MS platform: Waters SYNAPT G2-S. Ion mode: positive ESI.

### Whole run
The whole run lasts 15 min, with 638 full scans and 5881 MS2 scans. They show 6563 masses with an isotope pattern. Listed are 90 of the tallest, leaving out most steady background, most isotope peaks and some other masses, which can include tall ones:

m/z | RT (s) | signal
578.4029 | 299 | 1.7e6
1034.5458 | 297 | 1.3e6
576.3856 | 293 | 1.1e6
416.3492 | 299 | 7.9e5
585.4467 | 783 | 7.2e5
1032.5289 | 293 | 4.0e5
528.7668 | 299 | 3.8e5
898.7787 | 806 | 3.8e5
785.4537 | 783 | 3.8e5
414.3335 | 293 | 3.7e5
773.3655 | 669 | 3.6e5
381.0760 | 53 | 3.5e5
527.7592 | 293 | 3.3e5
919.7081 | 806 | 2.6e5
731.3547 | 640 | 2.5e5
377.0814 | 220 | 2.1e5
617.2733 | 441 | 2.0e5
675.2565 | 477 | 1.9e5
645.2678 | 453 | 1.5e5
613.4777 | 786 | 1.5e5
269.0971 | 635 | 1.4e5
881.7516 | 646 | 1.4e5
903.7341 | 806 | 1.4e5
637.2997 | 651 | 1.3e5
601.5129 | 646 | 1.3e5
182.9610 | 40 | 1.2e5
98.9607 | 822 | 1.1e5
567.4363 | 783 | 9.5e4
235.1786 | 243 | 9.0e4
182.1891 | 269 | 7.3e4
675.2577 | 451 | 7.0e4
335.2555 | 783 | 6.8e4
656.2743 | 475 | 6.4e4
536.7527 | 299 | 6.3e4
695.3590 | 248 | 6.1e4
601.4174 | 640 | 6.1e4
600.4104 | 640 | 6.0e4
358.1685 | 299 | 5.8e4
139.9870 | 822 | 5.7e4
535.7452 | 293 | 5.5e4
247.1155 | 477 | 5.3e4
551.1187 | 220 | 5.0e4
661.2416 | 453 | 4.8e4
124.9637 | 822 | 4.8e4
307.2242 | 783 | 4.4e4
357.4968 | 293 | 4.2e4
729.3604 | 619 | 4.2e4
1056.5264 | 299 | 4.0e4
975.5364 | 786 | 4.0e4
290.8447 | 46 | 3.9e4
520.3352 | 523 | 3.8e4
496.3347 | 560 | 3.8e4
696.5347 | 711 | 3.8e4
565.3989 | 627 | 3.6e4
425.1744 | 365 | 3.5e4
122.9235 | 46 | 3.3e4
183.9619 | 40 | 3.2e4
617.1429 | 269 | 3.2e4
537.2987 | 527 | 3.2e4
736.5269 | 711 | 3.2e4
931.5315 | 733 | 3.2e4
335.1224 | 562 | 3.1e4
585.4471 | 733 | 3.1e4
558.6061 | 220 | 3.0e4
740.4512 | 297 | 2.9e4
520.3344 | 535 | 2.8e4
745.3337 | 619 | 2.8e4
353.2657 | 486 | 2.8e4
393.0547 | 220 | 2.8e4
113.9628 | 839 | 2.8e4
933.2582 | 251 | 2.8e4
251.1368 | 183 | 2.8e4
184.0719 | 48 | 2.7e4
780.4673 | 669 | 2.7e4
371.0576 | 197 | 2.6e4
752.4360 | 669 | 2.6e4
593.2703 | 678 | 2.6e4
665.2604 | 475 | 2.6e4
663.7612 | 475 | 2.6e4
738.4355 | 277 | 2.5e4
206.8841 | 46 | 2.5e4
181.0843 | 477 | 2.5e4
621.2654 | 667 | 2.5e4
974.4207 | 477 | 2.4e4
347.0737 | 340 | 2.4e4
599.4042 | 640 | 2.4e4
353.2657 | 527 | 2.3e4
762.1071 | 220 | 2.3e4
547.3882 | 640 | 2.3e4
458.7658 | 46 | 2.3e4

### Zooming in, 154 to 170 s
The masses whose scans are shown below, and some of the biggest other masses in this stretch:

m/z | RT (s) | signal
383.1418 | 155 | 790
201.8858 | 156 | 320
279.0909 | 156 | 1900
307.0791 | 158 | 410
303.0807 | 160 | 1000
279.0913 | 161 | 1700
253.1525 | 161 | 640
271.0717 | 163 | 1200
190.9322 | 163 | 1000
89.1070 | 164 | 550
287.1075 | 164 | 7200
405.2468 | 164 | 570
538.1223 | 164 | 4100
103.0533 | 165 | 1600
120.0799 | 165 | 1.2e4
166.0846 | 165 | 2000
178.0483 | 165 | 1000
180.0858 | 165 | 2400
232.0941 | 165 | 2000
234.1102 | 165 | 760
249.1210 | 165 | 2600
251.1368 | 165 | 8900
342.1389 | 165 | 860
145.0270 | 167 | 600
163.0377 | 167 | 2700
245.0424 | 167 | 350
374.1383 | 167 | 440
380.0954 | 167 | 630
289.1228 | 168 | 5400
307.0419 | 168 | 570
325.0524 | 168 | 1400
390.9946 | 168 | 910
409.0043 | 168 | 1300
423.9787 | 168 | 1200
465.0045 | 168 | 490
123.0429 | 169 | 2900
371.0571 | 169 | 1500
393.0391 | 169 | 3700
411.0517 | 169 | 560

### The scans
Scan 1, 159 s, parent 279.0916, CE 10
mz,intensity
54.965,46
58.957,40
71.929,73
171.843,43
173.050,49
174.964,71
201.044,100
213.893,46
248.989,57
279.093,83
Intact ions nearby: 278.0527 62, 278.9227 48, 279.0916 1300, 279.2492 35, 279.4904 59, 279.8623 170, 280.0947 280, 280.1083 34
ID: Ion formula probably C18H16OP+. Some main peaks are unassigned, so the spectrum may be mixed.

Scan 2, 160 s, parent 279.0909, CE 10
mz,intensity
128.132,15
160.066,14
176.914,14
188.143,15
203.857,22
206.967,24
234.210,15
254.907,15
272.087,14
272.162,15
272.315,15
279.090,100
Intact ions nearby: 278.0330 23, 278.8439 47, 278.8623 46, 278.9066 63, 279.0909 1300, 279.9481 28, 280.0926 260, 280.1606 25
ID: Ion formula probably C18H16OP+. This scan alone may not settle the call. Some main peaks are unassigned, so the spectrum may be mixed.

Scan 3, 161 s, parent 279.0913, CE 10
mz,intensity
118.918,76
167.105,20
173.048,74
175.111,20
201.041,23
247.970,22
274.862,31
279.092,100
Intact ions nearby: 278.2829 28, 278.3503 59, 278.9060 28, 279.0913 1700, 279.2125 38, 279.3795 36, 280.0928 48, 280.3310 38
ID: Ion formula probably C18H16OP+. Some main peaks are unassigned, so the spectrum may be mixed.

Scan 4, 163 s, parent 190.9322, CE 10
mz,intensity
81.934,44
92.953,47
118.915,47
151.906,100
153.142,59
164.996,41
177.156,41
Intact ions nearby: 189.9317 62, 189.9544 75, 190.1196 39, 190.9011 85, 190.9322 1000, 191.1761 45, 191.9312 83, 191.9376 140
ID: Reads as inorganic or metal-containing ion. This scan alone may not settle the call. Confidence 0.77.

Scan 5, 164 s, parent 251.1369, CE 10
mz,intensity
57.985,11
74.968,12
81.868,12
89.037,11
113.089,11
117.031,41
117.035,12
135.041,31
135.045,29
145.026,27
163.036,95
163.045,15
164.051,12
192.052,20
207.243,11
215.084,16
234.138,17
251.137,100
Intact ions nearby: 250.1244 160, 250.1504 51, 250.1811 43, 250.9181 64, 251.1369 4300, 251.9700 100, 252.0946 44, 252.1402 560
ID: Ion formula probably C13H19N2O3+. Some main peaks are unassigned, so the spectrum may be mixed.

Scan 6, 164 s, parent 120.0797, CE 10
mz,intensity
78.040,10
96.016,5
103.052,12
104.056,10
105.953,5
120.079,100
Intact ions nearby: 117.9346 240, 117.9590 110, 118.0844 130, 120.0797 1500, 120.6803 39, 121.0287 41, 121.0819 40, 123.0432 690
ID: Composition C8H10N+; not identified further. This scan alone may not settle the call.

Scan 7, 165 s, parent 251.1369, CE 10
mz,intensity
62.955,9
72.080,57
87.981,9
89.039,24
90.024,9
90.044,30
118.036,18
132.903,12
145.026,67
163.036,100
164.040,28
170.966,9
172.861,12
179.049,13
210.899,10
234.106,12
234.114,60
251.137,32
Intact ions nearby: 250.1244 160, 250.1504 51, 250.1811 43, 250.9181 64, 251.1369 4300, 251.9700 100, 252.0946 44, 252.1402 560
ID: Composition C13H19N2O3+; not identified further. Some main peaks are unassigned, so the spectrum may be mixed.

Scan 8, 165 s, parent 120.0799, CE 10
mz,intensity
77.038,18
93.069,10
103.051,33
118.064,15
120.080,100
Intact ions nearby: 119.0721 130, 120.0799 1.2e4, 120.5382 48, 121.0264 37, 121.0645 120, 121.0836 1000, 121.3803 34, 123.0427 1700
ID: Composition C8H10N+; not identified further.

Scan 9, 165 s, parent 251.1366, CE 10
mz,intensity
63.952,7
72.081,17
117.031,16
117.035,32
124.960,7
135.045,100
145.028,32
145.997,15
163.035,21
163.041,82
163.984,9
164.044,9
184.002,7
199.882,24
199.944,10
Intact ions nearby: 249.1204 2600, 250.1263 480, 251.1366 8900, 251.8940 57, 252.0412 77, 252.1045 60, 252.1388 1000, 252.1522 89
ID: Likely Caffeoyl putrescin, NCCCCNC(=O)C=Cc1ccc(O)c(O)c1 (C13H18N2O3, [M+H]+). Some main peaks are unassigned, so the spectrum may be mixed.

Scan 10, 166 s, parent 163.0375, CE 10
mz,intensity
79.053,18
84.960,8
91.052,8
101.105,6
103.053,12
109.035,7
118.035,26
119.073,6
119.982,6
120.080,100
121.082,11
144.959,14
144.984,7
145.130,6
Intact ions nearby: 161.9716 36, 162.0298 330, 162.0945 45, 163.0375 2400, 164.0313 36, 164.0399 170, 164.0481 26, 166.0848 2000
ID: No confident match or formula.

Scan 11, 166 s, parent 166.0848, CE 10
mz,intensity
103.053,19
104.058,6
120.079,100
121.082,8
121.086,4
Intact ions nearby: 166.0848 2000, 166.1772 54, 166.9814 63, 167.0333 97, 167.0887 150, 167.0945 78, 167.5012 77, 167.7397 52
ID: Ion C9H12NO2+, likely [M+H]+ of C9H11NO2; structure open. This scan alone may not settle the call. Confidence 0.89.
Ranked candidates for C9H11NO2 [M+H]+:
- Phenylalanine, NC(Cc1ccccc1)C(=O)O: 10%
- other: 90%
Peak formulas, by exact mass:
- 120.079 = C8H10N+ (loss of CH2O2)

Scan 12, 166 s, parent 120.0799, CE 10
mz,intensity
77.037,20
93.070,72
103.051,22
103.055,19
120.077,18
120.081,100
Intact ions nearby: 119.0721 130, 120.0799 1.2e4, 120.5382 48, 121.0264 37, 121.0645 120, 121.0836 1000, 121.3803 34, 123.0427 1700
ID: Ion formula probably C8H10N+. Confidence 0.89.
Peak formulas, by exact mass:
- 120.081 = precursor
- 93.070 = C7H9+ (loss of HCN)
- 77.037 = C6H5+ (loss of C2H5N)

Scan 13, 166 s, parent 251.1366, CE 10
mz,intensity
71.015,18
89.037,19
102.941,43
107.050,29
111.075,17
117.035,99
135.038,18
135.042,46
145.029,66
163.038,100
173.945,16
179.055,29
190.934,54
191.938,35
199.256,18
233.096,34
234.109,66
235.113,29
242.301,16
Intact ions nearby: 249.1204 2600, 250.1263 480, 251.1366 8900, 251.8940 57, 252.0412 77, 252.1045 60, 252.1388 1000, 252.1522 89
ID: Likely Caffeoyl putrescin, NCCCCNC(=O)C=Cc1ccc(O)c(O)c1 (C13H18N2O3, [M+H]+). Some main peaks are unassigned, so the spectrum may be mixed.

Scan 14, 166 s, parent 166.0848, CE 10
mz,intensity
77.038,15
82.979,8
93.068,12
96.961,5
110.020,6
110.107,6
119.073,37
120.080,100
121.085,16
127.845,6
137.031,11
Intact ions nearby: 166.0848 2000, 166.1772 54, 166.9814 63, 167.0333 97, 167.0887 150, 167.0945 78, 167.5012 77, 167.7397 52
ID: Ion C9H12NO2+, likely [M+H]+ of C9H11NO2; structure open. Confidence 0.95.
Ranked candidates for C9H11NO2 [M+H]+:
- Phenylalanine, NC(Cc1ccccc1)C(=O)O: 11%
- other: 89%
Peak formulas, by exact mass:
- 120.080 = C8H10N+ (loss of CH2O2)
- 119.073 = C8H9N+•
- 77.038 = C6H5+ (loss of C3H7NO2)

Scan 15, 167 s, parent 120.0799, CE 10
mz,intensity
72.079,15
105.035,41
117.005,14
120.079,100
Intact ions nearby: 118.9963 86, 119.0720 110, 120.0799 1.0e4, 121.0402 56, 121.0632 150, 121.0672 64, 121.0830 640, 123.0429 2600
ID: Composition C8H10N+; not identified further. May be an in-source fragment.

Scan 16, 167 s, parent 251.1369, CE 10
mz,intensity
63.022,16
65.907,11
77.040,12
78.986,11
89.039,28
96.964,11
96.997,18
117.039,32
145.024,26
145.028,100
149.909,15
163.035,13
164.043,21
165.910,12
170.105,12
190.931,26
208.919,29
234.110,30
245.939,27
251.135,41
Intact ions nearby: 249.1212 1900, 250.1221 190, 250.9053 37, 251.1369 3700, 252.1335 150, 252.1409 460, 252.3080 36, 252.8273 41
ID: Ion formula probably C13H19N2O3+. This scan alone may not settle the call. Some main peaks are unassigned, so the spectrum may be mixed.

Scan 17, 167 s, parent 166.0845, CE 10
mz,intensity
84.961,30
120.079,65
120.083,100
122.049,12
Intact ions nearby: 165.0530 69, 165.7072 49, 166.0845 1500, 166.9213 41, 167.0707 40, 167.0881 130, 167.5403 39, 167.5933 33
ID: Ion C9H12NO2+, likely [M+H]+ of C9H11NO2; structure open. Some main peaks are unassigned, so the spectrum may be mixed.

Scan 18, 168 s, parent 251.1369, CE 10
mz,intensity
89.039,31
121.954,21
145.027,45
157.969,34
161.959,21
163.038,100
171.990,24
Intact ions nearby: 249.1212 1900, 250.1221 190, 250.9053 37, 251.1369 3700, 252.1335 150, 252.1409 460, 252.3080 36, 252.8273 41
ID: Likely Caffeoyl putrescin, NCCCCNC(=O)C=Cc1ccc(O)c(O)c1 (C13H18N2O3, [M+H]+). Some main peaks are unassigned, so the spectrum may be mixed.

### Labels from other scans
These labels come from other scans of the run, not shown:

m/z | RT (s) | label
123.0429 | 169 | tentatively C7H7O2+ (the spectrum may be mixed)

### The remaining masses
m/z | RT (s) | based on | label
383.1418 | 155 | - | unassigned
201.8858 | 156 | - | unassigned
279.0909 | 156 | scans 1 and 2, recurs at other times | tentatively C18H16OP+ (the spectrum may be mixed) (perhaps background, or a peak's tail)
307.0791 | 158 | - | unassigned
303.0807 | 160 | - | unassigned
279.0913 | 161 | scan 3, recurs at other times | tentatively C18H16OP+ (the spectrum may be mixed) (perhaps background, or a peak's tail)
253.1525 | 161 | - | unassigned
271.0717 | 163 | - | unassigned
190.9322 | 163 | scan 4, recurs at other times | probably an inorganic or metal-containing ion (perhaps background, or a peak's tail)
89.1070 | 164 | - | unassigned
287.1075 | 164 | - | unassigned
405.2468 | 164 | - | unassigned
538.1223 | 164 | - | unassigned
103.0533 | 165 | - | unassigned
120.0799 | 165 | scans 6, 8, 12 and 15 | probably C8H10N+
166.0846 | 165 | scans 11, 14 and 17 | probably C9H11NO2 [M+H]+
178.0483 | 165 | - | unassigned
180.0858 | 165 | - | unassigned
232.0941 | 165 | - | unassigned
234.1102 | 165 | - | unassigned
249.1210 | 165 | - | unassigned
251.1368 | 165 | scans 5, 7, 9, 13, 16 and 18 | likely Caffeoyl putrescin, C13H18N2O3 [M+H]+ (the spectrum may be mixed)
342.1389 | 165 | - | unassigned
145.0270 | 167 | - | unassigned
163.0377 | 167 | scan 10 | unassigned
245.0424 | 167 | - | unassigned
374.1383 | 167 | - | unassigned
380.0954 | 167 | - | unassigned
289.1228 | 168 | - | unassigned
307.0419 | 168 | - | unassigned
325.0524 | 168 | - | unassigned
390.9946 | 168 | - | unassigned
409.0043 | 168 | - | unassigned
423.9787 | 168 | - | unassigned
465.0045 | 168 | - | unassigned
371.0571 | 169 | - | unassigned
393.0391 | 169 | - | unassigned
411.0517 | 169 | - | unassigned